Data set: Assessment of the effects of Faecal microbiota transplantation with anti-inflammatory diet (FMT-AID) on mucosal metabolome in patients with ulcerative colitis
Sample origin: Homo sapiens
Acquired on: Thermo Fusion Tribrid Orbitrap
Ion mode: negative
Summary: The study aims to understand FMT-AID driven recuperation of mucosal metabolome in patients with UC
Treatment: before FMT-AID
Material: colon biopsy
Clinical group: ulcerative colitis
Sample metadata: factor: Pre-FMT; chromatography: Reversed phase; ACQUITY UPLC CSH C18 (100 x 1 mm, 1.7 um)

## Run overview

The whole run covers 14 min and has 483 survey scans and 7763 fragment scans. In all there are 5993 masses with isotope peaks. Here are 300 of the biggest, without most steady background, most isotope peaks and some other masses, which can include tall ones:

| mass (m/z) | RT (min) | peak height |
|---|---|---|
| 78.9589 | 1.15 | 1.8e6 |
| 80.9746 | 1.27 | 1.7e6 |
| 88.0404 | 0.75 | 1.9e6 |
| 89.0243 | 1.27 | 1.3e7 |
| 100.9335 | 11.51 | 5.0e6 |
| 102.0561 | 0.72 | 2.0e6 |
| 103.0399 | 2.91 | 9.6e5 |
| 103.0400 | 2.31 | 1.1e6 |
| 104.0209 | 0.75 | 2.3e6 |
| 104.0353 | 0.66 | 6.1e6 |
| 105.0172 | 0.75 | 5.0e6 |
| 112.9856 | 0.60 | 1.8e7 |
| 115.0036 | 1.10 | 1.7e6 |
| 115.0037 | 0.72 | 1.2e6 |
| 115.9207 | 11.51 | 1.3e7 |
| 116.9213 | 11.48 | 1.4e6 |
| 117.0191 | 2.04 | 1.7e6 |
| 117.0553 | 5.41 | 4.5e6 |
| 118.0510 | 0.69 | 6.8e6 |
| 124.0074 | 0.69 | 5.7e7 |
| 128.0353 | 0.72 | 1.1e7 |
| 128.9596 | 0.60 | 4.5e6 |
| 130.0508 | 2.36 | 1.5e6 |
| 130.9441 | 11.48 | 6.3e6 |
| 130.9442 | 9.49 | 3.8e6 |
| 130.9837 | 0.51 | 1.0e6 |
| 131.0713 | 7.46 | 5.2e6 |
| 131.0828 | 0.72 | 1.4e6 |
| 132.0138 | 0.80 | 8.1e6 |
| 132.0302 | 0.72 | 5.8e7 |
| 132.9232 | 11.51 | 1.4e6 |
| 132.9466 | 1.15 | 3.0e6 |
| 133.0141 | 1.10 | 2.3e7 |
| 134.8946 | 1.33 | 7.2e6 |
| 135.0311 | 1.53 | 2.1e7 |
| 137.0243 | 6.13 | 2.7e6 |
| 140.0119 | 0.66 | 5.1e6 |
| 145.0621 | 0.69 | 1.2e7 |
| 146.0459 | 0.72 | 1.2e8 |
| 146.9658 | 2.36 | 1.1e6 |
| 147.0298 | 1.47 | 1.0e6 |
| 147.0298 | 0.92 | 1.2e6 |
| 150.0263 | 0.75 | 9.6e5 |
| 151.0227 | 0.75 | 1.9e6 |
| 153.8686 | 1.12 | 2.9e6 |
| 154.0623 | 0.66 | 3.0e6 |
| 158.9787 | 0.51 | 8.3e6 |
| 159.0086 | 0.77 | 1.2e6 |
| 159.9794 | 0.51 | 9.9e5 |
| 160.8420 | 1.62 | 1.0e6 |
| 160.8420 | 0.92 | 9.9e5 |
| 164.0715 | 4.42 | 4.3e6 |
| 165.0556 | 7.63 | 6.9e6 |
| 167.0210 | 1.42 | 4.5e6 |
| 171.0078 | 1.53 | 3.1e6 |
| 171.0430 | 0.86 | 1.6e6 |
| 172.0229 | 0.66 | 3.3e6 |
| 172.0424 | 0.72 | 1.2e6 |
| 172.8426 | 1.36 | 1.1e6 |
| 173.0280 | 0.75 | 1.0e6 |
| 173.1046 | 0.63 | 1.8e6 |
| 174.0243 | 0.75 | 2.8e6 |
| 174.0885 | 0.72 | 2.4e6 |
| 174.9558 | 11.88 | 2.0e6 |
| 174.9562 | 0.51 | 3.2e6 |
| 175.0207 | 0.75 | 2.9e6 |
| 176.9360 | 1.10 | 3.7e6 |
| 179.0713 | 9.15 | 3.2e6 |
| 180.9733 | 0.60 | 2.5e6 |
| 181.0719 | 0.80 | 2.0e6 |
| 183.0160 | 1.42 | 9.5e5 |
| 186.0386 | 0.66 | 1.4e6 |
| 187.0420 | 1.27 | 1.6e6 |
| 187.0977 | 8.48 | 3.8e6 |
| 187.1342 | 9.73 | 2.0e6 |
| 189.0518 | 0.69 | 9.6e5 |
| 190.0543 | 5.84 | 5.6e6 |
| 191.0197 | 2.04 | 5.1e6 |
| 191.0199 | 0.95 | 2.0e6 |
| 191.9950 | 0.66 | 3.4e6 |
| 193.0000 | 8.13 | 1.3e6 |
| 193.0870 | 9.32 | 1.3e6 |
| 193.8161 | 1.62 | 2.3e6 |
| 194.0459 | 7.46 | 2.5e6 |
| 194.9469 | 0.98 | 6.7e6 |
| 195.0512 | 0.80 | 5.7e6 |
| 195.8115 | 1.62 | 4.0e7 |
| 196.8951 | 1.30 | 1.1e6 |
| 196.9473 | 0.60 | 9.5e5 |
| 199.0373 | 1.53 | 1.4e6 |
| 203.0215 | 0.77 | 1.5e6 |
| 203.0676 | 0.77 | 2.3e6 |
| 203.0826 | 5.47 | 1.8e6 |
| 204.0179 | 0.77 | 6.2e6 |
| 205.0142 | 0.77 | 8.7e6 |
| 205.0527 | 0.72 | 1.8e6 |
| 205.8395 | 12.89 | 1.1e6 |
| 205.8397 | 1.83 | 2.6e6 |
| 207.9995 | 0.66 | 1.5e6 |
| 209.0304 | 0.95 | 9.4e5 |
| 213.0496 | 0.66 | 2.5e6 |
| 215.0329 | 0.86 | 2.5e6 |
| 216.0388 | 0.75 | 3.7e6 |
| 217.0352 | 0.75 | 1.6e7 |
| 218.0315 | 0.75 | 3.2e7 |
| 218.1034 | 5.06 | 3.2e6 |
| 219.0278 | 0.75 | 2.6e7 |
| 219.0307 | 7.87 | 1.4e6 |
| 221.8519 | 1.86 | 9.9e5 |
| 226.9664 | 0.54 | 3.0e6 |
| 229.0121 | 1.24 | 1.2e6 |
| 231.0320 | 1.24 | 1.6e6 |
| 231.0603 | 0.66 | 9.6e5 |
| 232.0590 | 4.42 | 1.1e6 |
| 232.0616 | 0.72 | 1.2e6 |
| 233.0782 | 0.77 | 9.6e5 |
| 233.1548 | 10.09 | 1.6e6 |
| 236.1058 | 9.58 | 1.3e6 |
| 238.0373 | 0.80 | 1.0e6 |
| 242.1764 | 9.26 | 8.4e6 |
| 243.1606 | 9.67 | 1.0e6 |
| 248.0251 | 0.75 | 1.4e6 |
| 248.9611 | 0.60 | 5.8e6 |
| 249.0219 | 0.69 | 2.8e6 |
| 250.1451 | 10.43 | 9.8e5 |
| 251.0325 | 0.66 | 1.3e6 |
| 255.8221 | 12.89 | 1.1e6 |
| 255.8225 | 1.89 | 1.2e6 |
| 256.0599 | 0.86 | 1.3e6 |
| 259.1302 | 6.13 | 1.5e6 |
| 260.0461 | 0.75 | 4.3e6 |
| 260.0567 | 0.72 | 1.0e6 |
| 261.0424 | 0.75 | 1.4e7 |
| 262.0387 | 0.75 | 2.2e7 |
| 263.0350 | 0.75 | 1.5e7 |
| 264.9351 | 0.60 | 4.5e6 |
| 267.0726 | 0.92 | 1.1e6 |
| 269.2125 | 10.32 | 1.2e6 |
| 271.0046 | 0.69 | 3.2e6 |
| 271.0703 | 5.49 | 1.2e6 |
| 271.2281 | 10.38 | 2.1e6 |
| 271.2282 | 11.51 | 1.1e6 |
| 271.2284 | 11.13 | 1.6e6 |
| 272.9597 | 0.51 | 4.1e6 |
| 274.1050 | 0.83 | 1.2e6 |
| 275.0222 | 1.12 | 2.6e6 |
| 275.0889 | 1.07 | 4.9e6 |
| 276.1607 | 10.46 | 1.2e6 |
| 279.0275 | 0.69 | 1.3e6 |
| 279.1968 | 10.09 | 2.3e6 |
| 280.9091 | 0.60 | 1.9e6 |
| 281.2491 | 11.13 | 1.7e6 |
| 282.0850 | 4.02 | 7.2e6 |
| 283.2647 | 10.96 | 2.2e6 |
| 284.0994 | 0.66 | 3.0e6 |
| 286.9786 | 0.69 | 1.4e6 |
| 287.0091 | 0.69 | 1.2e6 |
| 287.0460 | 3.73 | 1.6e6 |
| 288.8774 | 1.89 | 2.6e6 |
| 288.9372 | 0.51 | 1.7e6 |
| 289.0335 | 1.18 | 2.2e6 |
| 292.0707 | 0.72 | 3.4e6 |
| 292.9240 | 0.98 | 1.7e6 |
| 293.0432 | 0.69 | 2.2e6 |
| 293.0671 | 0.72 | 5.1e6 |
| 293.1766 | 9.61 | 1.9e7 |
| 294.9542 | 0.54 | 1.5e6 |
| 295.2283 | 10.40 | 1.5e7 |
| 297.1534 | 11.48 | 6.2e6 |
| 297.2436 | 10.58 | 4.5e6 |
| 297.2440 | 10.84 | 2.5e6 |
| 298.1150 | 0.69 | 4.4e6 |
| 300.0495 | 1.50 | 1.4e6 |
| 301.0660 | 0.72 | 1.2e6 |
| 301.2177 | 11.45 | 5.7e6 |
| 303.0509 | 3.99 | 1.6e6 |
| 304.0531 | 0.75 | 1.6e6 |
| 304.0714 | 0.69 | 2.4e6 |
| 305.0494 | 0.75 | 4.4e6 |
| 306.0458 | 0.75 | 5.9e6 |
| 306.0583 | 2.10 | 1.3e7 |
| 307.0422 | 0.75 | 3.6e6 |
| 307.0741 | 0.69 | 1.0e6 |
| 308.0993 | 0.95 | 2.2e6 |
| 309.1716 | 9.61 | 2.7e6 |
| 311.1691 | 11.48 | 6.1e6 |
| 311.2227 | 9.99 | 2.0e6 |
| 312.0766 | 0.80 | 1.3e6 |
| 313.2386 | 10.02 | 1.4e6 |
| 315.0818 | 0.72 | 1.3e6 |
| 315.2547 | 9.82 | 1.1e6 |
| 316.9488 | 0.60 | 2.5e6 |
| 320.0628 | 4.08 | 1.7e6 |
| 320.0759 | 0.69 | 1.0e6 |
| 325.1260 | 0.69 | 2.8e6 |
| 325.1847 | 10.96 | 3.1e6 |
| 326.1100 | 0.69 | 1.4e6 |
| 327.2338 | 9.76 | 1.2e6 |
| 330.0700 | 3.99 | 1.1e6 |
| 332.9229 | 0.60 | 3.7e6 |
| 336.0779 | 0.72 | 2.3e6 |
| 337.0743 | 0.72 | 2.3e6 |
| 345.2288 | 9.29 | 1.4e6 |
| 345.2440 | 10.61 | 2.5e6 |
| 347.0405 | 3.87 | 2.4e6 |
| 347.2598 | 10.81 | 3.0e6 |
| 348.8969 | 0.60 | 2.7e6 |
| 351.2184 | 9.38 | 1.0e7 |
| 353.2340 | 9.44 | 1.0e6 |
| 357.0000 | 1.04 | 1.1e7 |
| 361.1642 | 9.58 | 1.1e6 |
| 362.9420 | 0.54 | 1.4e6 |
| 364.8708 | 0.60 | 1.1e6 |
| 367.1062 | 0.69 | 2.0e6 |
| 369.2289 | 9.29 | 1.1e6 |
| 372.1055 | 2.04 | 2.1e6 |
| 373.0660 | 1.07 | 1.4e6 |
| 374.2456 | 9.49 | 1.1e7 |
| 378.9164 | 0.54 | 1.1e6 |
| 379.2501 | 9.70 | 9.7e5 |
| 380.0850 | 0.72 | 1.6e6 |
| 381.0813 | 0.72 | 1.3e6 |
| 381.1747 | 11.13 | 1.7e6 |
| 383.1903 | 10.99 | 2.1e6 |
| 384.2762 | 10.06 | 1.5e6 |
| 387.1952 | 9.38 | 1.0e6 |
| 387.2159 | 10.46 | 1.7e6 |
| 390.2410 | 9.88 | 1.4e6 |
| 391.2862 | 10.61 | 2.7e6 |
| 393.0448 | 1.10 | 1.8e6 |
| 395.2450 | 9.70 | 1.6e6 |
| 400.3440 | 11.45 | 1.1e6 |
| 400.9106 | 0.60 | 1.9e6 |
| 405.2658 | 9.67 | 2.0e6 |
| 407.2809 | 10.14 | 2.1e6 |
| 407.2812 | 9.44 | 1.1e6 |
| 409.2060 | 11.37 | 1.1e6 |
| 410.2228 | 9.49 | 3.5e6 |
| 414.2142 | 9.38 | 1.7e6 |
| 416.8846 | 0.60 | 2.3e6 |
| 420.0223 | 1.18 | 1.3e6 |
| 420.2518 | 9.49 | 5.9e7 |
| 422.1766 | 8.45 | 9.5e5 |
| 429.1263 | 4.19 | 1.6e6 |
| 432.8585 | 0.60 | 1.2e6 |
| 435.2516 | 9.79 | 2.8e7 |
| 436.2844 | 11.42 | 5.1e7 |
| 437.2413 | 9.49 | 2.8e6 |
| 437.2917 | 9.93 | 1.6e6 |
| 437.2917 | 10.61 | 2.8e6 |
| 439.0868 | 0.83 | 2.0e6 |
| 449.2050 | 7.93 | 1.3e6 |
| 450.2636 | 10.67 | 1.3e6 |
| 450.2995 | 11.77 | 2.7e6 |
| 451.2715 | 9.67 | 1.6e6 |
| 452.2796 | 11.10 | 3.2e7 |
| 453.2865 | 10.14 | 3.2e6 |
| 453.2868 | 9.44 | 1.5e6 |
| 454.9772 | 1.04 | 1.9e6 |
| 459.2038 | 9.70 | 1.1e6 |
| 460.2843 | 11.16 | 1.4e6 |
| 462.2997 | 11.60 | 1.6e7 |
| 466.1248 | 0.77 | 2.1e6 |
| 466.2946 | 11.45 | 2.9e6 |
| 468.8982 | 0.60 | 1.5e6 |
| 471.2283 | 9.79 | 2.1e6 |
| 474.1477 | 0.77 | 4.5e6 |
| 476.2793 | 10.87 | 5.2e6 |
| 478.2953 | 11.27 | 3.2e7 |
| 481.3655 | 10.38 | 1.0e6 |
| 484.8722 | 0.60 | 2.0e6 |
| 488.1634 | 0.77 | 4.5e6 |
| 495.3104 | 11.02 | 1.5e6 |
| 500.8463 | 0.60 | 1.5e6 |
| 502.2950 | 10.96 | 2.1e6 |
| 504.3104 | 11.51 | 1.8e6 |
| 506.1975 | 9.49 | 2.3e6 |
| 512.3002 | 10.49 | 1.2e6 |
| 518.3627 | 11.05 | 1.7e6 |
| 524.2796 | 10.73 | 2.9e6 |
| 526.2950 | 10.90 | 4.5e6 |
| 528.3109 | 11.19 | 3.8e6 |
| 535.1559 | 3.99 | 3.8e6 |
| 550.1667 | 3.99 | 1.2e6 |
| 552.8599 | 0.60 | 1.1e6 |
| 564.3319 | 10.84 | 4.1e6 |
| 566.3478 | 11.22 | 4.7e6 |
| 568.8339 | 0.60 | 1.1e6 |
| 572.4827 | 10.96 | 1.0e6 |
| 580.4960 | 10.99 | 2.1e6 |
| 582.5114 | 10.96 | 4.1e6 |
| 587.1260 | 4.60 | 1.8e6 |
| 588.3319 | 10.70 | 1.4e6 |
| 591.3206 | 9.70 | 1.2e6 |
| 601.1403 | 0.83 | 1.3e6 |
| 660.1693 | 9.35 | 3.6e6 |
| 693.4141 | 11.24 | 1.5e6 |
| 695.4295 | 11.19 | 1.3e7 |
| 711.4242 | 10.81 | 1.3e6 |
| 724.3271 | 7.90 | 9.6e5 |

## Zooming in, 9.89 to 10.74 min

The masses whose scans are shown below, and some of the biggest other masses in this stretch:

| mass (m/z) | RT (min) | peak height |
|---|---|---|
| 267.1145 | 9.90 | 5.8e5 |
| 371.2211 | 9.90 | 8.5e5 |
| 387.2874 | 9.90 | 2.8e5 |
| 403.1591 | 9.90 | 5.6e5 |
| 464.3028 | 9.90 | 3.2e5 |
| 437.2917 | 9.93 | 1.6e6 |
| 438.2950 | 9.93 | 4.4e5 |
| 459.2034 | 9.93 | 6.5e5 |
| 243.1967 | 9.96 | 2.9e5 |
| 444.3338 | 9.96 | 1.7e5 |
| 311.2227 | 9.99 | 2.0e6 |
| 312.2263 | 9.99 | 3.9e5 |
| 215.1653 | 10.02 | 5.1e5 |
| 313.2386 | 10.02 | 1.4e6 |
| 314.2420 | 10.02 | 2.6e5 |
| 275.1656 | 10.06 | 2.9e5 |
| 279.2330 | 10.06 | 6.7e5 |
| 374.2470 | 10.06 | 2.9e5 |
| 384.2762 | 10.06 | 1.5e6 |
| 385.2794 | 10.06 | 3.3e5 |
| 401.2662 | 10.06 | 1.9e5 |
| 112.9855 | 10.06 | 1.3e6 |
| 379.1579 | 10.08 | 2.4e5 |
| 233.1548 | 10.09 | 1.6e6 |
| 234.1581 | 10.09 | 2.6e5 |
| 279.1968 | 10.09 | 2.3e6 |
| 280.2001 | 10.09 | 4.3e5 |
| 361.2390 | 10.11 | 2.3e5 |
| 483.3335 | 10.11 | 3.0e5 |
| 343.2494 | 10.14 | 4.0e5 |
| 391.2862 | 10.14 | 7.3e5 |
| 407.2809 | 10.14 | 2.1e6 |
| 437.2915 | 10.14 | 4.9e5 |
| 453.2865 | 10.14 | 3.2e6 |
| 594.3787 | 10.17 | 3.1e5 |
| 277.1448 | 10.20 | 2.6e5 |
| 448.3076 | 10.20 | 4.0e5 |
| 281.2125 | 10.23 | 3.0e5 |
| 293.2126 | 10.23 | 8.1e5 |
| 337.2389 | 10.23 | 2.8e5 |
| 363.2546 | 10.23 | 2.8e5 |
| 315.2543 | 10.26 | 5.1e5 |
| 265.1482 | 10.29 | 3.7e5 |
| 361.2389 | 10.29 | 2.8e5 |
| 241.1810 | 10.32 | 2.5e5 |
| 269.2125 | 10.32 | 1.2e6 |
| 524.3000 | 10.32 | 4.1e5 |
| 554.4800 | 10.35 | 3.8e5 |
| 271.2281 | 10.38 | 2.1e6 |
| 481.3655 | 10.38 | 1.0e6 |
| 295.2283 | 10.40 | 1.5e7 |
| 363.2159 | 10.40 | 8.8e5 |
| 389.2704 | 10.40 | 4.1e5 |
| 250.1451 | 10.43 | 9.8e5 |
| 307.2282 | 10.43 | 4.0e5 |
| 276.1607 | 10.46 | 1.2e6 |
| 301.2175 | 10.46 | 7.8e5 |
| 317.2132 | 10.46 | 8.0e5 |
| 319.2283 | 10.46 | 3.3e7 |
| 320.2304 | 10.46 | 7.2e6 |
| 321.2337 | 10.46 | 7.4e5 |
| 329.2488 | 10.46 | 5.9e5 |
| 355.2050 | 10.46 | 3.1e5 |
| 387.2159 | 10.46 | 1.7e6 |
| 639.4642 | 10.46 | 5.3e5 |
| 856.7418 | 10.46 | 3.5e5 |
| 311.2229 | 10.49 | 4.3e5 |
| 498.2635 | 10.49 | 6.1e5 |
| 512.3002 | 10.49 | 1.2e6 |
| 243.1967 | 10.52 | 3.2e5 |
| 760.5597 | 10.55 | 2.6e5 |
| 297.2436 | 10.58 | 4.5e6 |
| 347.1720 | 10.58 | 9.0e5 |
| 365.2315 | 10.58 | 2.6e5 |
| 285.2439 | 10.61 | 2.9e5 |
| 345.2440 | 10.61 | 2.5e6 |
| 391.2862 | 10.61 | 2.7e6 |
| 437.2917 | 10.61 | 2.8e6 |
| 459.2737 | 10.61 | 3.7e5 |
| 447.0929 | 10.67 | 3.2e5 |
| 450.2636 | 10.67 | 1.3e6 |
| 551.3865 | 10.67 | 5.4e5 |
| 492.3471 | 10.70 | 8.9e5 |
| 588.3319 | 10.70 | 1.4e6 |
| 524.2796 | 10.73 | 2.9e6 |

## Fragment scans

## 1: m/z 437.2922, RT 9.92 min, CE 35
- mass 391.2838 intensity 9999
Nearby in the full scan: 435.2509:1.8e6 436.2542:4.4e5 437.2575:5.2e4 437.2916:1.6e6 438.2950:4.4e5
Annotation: The ion is C25H41O6-. Estimated probability 0.96. Class: Steroids and steroid derivatives. This scan alone may not settle the call.
Peak assignments: m/z 391.2838 C24H39O4-

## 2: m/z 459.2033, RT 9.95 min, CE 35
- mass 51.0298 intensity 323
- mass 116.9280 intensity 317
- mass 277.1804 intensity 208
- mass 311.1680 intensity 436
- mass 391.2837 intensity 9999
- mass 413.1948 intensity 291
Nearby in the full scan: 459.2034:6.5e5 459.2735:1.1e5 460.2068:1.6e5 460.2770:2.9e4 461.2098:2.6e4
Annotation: Ion formula probably C25H31O8-. This scan alone may not settle the call. Some main peaks are unassigned, so the spectrum may be mixed.

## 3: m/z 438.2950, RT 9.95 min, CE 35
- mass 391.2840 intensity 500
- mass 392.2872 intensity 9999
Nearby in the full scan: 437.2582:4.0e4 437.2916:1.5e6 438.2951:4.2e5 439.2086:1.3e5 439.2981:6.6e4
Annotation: The ion is C25H41O6-. The selected precursor is its M+1 isotope peak.

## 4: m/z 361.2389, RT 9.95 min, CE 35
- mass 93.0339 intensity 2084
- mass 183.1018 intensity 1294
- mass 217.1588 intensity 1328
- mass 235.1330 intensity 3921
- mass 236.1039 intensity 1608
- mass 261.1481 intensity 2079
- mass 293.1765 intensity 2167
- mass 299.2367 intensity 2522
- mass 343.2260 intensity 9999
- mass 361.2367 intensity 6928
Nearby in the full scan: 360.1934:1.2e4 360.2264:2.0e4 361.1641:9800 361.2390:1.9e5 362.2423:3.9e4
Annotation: Likely formula C22H34O4 ([M-H]-, ion C22H33O4-). Estimated probability 0.99. Class: Fatty Acyls.
Peak assignments: m/z 361.2367 C22H33O4- (precursor); m/z 343.2260 C22H31O3-; m/z 299.2367 C21H31O-; m/z 261.1481 C16H21O3-; m/z 236.1039 C13H16O4-•; m/z 235.1330 C14H19O3-; m/z 217.1588 C15H21O-; m/z 183.1018 C10H15O3-; m/z 93.0339 C6H5O-
Ranked candidates for C22H34O4 [M-H]-: C=CC1CC(=O)C(CC=CCCCC(=O)O)C1C=CC(O)CCCCC 0.21; C=C(CCCC(=O)O)C1=CC2CC(O)C(C=CC(O)CCCCC)C2C1 0.07; CCCCCC(O)C=CC1C=CC(=O)C1CC=CCCCCCC(=O)O 0.05; O=C(O)CCCCCCC1C(=O)C=CC1C=CC(O)CC1CCCCC1 0.04; CCCCCC=CCC1C=CC(=O)C1C=CC(O)CCCCCC(=O)O 0.03; none of these 0.60

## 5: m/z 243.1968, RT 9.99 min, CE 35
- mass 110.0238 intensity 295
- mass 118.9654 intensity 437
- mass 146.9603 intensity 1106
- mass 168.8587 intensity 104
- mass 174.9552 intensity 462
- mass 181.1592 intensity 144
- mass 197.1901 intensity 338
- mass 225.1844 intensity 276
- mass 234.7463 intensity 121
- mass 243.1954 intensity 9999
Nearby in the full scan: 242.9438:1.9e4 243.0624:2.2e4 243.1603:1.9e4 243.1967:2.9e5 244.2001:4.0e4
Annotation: Reads as inorganic or metal-containing ion. Estimated probability 0.80.

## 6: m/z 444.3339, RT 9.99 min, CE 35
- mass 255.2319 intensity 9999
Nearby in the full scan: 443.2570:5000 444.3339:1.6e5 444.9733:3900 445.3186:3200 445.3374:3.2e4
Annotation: The ion is C24H46NO6-. Estimated probability 0.92.
Peak assignments: m/z 255.2319 C16H31O2-

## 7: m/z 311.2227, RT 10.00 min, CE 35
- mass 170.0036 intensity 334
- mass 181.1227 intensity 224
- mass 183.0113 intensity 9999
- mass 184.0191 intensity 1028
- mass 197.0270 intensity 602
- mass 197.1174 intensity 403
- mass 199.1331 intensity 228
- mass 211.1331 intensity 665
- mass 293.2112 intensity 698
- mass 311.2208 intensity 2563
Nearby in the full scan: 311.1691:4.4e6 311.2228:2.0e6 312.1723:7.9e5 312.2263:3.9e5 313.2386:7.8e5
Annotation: The ion is C18H31O4-. The spectrum may be mixed.

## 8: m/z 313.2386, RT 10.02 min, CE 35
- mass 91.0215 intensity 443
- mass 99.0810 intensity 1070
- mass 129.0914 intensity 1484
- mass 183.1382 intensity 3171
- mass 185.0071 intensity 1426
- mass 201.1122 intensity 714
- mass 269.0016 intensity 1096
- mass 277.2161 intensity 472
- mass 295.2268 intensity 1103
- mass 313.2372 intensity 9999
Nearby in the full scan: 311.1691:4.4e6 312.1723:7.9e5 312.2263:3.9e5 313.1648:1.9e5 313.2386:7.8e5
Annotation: The ion is C18H33O4-. Estimated probability 1.00. Class: Fatty Acyls.
Peak assignments: m/z 313.2372 C18H33O4- (precursor); m/z 295.2268 C18H31O3-; m/z 277.2161 C18H29O2-; m/z 201.1122 C10H17O4-; m/z 183.1382 C11H19O2-; m/z 129.0914 C7H13O2-; m/z 99.0810 C6H11O-

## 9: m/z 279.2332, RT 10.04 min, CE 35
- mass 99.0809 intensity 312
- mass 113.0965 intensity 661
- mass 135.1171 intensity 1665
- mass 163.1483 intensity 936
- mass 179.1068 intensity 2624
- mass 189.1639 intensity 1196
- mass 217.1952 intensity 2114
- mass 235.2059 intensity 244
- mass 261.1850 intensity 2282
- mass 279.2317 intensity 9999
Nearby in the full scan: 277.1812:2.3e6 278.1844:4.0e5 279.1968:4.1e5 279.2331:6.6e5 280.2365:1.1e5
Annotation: Tentatively the lipid FA 18:2 (C18H32O2, [M-H]-). Estimated probability 0.61.
Peak assignments: m/z 279.2317 C18H31O2- (precursor); m/z 235.2059 C16H27O-; m/z 217.1952 C16H25-; m/z 189.1639 C14H21-; m/z 179.1068 C11H15O2-; m/z 163.1483 C12H19-; m/z 135.1171 C10H15-; m/z 113.0965 C7H13O-; m/z 99.0809 C6H11O-

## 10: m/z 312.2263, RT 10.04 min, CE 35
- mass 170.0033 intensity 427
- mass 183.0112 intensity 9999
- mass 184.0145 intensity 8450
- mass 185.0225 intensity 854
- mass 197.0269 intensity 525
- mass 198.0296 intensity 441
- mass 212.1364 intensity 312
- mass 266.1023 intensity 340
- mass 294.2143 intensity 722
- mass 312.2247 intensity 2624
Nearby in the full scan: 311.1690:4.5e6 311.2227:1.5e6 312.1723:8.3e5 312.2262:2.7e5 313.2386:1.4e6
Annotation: The ion is C18H31O4-. The selected precursor is its M+1 isotope peak. The spectrum may be mixed.

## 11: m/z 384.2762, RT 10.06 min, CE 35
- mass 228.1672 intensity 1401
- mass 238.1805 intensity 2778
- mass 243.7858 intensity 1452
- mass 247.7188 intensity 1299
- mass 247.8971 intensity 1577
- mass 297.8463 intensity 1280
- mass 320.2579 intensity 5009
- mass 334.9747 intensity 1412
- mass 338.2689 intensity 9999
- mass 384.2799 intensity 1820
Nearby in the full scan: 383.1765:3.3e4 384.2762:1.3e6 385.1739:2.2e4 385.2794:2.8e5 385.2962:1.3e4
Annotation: The ion is C21H38NO5-. Estimated probability 0.97.
Peak assignments: m/z 338.2689 C20H36NO3-; m/z 320.2579 C20H34NO2-; m/z 238.1805 C14H24NO2-

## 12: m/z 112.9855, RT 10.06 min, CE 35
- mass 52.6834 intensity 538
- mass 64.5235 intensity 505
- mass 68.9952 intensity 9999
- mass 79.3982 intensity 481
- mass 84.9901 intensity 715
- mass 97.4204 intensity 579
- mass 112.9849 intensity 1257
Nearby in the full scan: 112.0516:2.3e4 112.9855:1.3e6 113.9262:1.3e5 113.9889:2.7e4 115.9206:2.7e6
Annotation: [M-H]- of C2HF3O2, probably Trifluoroacetic acid, O=C(O)C(F)(F)F. Estimated probability 0.81.
Peak assignments: m/z 112.9849 C2F3O2- (precursor); m/z 84.9901 CF3O-; m/z 68.9952 CF3-
Ranked candidates for C2HF3O2 [M-H]-: Trifluoroacetic acid, O=C(O)C(F)(F)F 0.81; none of these 0.19

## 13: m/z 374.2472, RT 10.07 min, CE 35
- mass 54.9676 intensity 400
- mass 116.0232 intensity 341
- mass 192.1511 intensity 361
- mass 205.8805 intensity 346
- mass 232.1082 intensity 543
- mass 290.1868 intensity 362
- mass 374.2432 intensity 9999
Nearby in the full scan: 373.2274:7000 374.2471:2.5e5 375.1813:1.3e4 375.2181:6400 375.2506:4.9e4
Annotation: Elutes with scan 11, and together they fit one molecule, C20H37NO3, as [M+HCOO]- there and [M+Cl]- here. Going by this scan only: Ion formula probably C21H32N3O3-. This scan alone may not settle the call. Estimated probability 0.72.
Peak assignments: m/z 374.2432 C21H32N3O3- (precursor); m/z 232.1082 C12H14N3O2-; m/z 192.1511 C13H20O-•
Ranked candidates for C21H33N3O3 [M-H]-: CC(C)(C)C(=O)Nc1cc(NC(=O)C(C)(C)C)cc(NC(=O)C(C)(C)C)c1 0.31; CC(C)(C)C(=O)Nc1ccc(NC(=O)C(C)(C)C)c(NC(=O)C(C)(C)C)c1 0.03; none of these 0.66

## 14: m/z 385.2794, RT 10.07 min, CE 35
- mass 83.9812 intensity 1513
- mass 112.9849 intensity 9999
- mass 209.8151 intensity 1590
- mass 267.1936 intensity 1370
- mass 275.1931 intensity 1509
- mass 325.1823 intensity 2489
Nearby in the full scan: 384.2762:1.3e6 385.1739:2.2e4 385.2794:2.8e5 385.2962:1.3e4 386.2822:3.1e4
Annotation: The ion is C21H38NO5-. The selected precursor is its M+1 isotope peak.

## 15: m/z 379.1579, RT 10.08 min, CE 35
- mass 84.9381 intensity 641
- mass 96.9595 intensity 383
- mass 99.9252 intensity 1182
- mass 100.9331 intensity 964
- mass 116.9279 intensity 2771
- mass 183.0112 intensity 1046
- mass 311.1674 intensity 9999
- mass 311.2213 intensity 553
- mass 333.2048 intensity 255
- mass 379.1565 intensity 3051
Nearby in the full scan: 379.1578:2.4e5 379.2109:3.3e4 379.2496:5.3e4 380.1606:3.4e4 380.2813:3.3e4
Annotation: Ranked ion formulas (unconfirmed): C20H27O5S-, score 0.14. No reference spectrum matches.

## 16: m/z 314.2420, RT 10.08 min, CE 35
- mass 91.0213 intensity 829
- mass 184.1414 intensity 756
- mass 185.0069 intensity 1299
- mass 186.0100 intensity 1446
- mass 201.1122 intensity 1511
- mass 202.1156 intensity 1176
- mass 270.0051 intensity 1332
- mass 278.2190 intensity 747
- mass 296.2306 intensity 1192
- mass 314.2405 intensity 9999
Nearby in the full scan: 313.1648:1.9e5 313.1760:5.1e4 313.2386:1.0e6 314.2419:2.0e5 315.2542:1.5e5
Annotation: The ion is C18H33O4-. The selected precursor is its M+1 isotope peak.

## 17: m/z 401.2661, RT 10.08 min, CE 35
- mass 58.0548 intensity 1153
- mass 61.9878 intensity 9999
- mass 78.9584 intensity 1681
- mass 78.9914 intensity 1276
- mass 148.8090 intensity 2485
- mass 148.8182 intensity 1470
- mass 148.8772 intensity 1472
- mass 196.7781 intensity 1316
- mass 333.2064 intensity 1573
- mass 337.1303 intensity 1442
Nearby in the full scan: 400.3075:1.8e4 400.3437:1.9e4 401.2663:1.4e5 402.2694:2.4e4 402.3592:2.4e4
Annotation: Appears at about the same time as scan 11, and together they fit one molecule, C20H37NO3, as [M+HCOO]- there and [M+NO3]- here. From this scan alone: Ranked ion formulas (unconfirmed): C20H37N2O6-, score 0.30. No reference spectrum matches.

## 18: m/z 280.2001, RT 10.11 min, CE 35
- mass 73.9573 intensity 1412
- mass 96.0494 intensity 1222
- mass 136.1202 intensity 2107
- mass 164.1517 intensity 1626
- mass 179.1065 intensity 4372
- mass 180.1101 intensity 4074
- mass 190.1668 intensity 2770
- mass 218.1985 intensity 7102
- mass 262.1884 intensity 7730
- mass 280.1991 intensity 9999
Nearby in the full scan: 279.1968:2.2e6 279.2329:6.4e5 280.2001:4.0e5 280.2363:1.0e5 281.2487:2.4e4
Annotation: Ion formula probably C17H27O3-. The selected precursor is its M+1 isotope peak.

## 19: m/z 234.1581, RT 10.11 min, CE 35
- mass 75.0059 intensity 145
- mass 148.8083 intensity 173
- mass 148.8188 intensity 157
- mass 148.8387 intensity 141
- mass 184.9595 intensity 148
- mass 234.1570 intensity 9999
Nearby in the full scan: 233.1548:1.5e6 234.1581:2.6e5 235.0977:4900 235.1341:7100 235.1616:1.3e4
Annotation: Ion formula probably C15H21O2-. The selected precursor is its M+1 isotope peak.

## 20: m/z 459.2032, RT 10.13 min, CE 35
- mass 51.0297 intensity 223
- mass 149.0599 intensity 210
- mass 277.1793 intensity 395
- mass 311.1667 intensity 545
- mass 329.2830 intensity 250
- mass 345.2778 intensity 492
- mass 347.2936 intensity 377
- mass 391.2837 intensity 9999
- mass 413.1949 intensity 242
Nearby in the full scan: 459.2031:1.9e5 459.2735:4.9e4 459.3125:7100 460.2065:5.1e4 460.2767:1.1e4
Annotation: Ion formula probably C25H31O8-. This scan alone may not settle the call. Some main peaks are unassigned, so the spectrum may be mixed.

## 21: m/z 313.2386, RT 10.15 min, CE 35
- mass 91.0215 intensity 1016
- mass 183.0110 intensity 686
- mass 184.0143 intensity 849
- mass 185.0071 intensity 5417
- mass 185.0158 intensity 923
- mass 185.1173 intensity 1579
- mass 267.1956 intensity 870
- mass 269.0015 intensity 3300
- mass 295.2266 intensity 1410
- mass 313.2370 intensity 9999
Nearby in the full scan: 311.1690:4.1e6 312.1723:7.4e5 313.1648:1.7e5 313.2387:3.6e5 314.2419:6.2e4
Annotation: The ion is C18H33O4-.

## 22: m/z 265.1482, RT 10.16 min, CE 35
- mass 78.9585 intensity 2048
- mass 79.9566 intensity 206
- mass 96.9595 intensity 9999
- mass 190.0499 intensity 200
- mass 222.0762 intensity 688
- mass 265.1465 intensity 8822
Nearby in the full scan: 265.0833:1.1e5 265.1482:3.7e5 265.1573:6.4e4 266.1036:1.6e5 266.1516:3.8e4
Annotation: Likely Dodecyl sulfate, CCCCCCCCCCCCOS(=O)(=O)O or a close isomer (C12H26O4S, [M-H]-). Estimated probability 0.81. Class: Organic sulfuric acids and derivatives.
Peak assignments: m/z 265.1465 C12H25O4S- (precursor); m/z 96.9595 HO4S-

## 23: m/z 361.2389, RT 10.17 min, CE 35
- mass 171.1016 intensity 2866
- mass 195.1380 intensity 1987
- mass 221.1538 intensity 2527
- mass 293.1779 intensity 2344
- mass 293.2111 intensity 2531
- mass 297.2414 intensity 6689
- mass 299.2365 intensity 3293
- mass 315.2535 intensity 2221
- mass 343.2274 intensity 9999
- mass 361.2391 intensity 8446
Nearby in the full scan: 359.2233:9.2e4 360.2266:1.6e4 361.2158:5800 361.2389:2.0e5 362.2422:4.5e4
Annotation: Formula: undetermined. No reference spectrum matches.

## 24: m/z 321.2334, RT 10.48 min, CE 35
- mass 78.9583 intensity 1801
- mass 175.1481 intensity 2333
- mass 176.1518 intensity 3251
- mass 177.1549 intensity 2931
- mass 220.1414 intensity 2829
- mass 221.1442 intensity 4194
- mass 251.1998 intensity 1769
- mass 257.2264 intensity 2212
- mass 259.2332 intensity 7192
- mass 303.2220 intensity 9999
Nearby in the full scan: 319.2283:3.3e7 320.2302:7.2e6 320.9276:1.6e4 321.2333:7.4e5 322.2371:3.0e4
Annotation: Formula: undetermined. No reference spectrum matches.

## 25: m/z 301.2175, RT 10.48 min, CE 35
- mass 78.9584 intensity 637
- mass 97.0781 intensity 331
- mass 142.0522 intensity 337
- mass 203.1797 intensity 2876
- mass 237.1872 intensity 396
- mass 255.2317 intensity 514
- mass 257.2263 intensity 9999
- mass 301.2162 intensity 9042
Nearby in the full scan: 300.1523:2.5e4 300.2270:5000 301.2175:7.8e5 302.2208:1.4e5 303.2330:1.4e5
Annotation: Likely formula C20H30O2 ([M-H]-, ion C20H29O2-). Estimated probability 0.94. Class: Fatty Acyls.
Peak assignments: m/z 301.2162 C20H29O2- (precursor); m/z 257.2263 C19H29-; m/z 203.1797 C15H23-

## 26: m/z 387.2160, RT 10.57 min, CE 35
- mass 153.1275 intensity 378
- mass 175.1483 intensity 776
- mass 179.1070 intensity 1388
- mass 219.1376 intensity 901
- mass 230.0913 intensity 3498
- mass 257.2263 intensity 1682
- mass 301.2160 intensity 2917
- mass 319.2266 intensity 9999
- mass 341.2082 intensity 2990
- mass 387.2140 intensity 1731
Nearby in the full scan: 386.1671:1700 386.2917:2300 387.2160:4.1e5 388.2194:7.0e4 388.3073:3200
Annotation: The ion is C21H32NaO5-. This ion alone may not settle the call. Estimated probability 0.97.
Peak assignments: m/z 387.2140 C21H32NaO5- (precursor); m/z 341.2082 C20H30NaO3-; m/z 319.2266 C20H31O3-; m/z 301.2160 C20H29O2-; m/z 257.2263 C19H29-; m/z 230.0913 C12H15NaO3-•; m/z 219.1376 C14H19O2-; m/z 179.1070 C11H15O2-; m/z 175.1483 C13H19-

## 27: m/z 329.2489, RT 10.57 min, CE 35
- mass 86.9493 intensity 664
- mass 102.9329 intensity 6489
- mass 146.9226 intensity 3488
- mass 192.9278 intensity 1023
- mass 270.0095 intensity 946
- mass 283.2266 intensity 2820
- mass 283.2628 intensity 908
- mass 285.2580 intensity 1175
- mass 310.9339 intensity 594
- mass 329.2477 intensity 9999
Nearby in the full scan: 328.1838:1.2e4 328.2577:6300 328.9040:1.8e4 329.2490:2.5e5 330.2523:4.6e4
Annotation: The ion is C22H33O2-. Possibly formed in the source. Some main peaks are unassigned, so the spectrum may be mixed.

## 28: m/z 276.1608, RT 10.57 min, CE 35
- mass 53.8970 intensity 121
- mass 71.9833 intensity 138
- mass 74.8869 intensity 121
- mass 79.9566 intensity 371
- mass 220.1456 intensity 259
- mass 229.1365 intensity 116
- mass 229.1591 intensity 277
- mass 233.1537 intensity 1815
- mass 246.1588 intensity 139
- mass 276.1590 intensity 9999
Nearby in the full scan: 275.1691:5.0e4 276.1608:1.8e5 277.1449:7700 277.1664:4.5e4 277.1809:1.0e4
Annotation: Tentatively 2,6-ditert-butyl-4-[(E)-2-nitroethenyl]phenol, CC(C)(C)c1cc(C=C[N+](=O)[O-])cc(C(C)(C)C)c1O (C16H23NO3, [M-H]-). Estimated probability 0.51. Class: Benzene and substituted derivatives. This scan alone may not settle the call.
Peak assignments: m/z 276.1590 C16H22NO3- (precursor); m/z 233.1537 C15H21O2-; m/z 220.1456 C14H20O2-•
Ranked candidates for C16H23NO3 [M-H]-: 2,6-ditert-butyl-4-[(E)-2-nitroethenyl]phenol, CC(C)(C)c1cc(C=C[N+](=O)[O-])cc(C(C)(C)C)c1O 0.51; none of these 0.49

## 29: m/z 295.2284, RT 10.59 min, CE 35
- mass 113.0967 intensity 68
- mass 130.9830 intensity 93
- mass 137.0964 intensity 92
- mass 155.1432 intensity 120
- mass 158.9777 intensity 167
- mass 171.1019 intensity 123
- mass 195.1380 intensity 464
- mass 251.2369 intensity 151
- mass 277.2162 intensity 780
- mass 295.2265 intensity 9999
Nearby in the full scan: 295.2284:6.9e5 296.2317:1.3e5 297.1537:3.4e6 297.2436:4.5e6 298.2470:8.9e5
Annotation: Likely formula C18H32O3 ([M-H]-, ion C18H31O3-). Estimated probability 0.97. Class: Fatty Acyls.
Peak assignments: m/z 295.2265 C18H31O3- (precursor); m/z 277.2162 C18H29O2-; m/z 251.2369 C17H31O-; m/z 195.1380 C12H19O2-; m/z 171.1019 C9H15O3-; m/z 155.1432 C10H19O-; m/z 137.0964 C9H13O-; m/z 113.0967 C7H13O-

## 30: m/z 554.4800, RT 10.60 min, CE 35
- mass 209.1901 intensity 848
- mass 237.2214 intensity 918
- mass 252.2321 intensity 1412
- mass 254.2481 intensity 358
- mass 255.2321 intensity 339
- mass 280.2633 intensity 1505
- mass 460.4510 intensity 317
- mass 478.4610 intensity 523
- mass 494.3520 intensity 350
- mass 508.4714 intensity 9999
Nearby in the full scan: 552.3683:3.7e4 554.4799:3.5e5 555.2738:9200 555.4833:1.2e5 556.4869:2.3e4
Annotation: Tentatively the lipid Cer 32:1;O2 (C32H63NO3, [M+HCOO]-). Estimated probability 0.54.
Peak assignments: m/z 508.4714 C32H62NO3-; m/z 478.4610 C31H60NO2-; m/z 280.2633 C18H34NO-; m/z 252.2321 C16H30NO-; m/z 237.2214 C16H29O-; m/z 209.1901 C14H25O-

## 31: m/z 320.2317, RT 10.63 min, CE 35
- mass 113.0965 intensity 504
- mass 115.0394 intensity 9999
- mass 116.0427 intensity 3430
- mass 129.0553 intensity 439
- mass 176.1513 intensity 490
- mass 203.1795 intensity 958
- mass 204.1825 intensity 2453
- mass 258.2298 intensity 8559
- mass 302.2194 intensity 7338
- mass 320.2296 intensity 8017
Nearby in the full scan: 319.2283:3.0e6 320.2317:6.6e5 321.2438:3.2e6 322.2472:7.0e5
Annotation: The ion is C20H31O3-. The selected precursor is its M+1 isotope peak.

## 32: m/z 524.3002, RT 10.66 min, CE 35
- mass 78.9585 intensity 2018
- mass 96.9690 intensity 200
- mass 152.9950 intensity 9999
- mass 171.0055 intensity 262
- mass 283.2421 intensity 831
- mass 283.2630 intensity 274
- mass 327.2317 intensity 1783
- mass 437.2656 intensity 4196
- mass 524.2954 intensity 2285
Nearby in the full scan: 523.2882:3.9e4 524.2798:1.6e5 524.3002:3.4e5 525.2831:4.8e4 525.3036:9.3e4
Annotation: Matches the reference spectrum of LPS 18:0: C24H48NO9P, ion [M-H]-. (lysophosphatidylserine).
Peak assignments: m/z 524.2954 C24H47NO9P- (precursor); m/z 437.2656 C21H42O7P-; m/z 283.2630 C18H35O2-; m/z 171.0055 C3H8O6P-; m/z 152.9950 C3H6O5P-; m/z 78.9585 O3P-

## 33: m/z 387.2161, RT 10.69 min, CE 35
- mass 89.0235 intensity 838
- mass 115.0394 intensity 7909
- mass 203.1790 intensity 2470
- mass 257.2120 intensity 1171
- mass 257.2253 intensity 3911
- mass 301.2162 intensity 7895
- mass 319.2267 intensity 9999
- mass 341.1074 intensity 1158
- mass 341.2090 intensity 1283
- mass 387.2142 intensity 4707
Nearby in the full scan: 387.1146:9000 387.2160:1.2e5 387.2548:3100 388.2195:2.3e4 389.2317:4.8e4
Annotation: The ion is C21H32NaO5-. This ion alone may not settle the call. Estimated probability 0.96.
Peak assignments: m/z 387.2142 C21H32NaO5- (precursor); m/z 341.2090 C20H30NaO3-; m/z 319.2267 C20H31O3-; m/z 301.2162 C20H29O2-; m/z 257.2253 C19H29-; m/z 203.1790 C15H23-; m/z 115.0394 C5H7O3-; m/z 89.0235 C3H5O3-

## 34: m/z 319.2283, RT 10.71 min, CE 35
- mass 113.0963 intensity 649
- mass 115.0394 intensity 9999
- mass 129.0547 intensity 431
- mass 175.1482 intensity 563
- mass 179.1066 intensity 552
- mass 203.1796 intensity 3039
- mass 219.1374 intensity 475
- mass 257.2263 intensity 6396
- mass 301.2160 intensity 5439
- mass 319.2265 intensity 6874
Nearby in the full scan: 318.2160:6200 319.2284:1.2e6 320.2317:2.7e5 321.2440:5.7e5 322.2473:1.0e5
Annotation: The ion is C20H31O3-. Estimated probability 1.00.
Peak assignments: m/z 319.2265 C20H31O3- (precursor); m/z 301.2160 C20H29O2-; m/z 257.2263 C19H29-; m/z 219.1374 C14H19O2-; m/z 203.1796 C15H23-; m/z 179.1066 C11H15O2-; m/z 175.1482 C13H19-; m/z 129.0547 C6H9O3-; m/z 115.0394 C5H7O3-; m/z 113.0963 C7H13O-

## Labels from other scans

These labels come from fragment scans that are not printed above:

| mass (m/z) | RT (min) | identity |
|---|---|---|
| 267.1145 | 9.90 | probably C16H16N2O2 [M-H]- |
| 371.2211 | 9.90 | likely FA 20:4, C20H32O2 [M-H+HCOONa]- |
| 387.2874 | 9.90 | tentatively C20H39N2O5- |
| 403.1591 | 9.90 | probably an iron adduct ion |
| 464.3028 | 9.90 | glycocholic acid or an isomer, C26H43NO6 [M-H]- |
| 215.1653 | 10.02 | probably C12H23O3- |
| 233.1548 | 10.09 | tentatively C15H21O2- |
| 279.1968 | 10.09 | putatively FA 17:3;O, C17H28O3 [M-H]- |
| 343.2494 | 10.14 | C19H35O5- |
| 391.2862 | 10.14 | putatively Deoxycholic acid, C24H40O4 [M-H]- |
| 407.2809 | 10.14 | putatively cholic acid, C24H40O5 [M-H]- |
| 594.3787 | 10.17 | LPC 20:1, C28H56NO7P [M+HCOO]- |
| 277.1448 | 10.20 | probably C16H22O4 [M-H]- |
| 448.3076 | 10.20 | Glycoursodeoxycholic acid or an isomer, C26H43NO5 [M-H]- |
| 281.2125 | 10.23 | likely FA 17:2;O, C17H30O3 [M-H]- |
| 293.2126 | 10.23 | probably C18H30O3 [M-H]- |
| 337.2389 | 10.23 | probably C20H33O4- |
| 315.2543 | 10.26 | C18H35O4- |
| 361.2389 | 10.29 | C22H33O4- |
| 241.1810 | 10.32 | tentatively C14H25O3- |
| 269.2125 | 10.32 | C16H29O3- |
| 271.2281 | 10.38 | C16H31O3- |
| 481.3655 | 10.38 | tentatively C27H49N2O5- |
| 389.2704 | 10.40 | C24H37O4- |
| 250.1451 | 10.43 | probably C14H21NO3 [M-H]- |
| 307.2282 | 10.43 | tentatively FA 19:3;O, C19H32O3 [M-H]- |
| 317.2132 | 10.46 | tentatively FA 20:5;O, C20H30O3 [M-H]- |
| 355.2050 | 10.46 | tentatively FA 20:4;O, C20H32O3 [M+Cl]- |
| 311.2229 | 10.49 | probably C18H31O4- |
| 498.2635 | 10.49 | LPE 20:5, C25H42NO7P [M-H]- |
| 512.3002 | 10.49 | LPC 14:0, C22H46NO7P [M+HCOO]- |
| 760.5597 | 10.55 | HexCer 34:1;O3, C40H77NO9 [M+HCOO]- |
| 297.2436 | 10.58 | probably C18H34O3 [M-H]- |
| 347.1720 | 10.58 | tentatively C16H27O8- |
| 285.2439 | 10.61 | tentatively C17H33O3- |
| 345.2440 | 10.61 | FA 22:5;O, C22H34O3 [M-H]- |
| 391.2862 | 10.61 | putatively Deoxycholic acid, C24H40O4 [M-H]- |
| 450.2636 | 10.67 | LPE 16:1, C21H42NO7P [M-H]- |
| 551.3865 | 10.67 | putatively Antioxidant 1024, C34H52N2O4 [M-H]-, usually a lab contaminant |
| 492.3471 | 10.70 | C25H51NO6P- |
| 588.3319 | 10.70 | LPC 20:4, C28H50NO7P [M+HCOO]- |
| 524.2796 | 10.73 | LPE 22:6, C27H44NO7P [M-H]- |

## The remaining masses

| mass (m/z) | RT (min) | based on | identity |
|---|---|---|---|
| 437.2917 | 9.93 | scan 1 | probably C25H41O6- |
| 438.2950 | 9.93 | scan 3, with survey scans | probably an isotope peak of 437.2917 |
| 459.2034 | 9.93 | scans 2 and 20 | tentatively C25H31O8- (the spectrum may be mixed) |
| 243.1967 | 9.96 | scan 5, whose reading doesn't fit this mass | not assigned |
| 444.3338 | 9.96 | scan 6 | C24H46NO6- |
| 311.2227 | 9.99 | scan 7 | probably C18H31O4- (the spectrum may be mixed) |
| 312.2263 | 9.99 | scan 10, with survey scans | probably an isotope peak of 311.2227 |
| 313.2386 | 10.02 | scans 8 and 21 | C18H33O4- |
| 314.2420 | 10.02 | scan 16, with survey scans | probably an isotope peak of 313.2386 |
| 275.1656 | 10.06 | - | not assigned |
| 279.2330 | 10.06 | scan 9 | tentatively FA 18:2, C18H32O2 [M-H]- |
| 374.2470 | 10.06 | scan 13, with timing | tentatively C21H32N3O3-, though it may just be [M+Cl]- of the molecule that gives 384.2762 (C20H37NO3) |
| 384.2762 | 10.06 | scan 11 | C21H38NO5-, which with 401.2662 fits [M+HCOO]- of C20H37NO3 |
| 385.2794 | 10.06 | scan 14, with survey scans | probably an isotope peak of 384.2762 |
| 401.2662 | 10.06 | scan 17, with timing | probably [M+NO3]- of the molecule that gives 384.2762 (C20H37NO3) |
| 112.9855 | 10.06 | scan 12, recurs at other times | likely Trifluoroacetic acid, C2HF3O2 [M-H]-, usually a lab contaminant (perhaps background, or a peak's tail) |
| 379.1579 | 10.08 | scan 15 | not assigned |
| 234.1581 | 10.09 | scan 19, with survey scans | probably an isotope peak of 233.1548 |
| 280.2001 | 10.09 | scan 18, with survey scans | probably an isotope peak of 279.1968 |
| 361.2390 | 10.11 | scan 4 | probably C22H34O4 [M-H]- |
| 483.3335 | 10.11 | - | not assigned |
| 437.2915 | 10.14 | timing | probably [M+HCOO]- of the molecule that gives 391.2862 (putatively Deoxycholic acid) |
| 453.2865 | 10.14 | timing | probably [M+HCOO]- of the molecule that gives 407.2809 (putatively cholic acid) |
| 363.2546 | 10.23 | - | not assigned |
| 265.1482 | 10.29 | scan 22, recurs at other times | likely Dodecyl sulfate or an isomer, C12H26O4S [M-H]-, usually a lab contaminant (perhaps background, or a peak's tail) |
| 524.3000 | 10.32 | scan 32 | putatively LPS 18:0, C24H48NO9P [M-H]- |
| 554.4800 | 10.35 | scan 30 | tentatively Cer 32:1;O2, C32H63NO3 [M+HCOO]- |
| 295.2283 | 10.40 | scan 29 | probably C18H32O3 [M-H]- |
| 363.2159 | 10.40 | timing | probably [M-H+HCOONa]- of the molecule that gives 295.2283 (C18H32O3) |
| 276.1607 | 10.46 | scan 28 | tentatively 2,6-ditert-butyl-4-[(E)-2-nitroethenyl]phenol, C16H23NO3 [M-H]-, usually a lab contaminant |
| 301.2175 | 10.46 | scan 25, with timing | probably [M-H-H2O]- of the molecule that gives 355.2050 (tentatively FA 20:4;O) |
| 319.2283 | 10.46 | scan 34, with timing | probably [M-H]- of the molecule that gives 355.2050 (tentatively FA 20:4;O) |
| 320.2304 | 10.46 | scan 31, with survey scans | probably an isotope peak of 319.2283 |
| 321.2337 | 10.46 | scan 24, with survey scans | probably an isotope peak of 319.2283 |
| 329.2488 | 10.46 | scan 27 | probably C22H33O2- (the spectrum may be mixed) |
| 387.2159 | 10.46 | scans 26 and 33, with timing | probably [M-H+HCOONa]- of the molecule that gives 355.2050 (tentatively FA 20:4;O) |
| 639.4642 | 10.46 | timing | probably [2M-H]- of the molecule that gives 355.2050 (tentatively FA 20:4;O) |
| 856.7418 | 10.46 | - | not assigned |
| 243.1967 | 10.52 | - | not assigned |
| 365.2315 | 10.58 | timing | probably [M-H+HCOONa]- of the molecule that gives 297.2436 (C18H34O3) |
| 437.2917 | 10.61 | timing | probably [M+HCOO]- of the molecule that gives 391.2862 (putatively Deoxycholic acid) |
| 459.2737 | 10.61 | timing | probably [M-H+HCOONa]- of the molecule that gives 391.2862 (putatively Deoxycholic acid) |
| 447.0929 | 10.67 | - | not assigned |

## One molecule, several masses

- At 10.06 min, 2 masses probably come from one molecule, C20H37NO3: 384.2762 [M+HCOO]- and 401.2662 [M+NO3]-.
- At 10.14 min, 2 masses probably come from one molecule, putatively cholic acid (C24H40O5): 407.2809 [M-H]- and 453.2865 [M+HCOO]-.
- At 10.14 min, 2 masses probably come from one molecule, putatively Deoxycholic acid (C24H40O4): 391.2862 [M-H]- and 437.2915 [M+HCOO]-.
- At 10.40 min, 2 masses probably come from one molecule, C18H32O3: 295.2283 [M-H]- and 363.2159 [M-H+HCOONa]-.
- At 10.46 min, 5 masses probably come from one molecule, tentatively FA 20:4;O (C20H32O3): 355.2050 [M+Cl]-, 319.2283 [M-H]-, 387.2159 [M-H+HCOONa]-, 301.2175 [M-H-H2O]- and 639.4642 [2M-H]-.
- At 10.58 min, 2 masses probably come from one molecule, C18H34O3: 297.2436 [M-H]- and 365.2315 [M-H+HCOONa]-.
- At 10.61 min, 3 masses probably come from one molecule, putatively Deoxycholic acid (C24H40O4): 391.2862 [M-H]-, 437.2917 [M+HCOO]- and 459.2737 [M-H+HCOONa]-.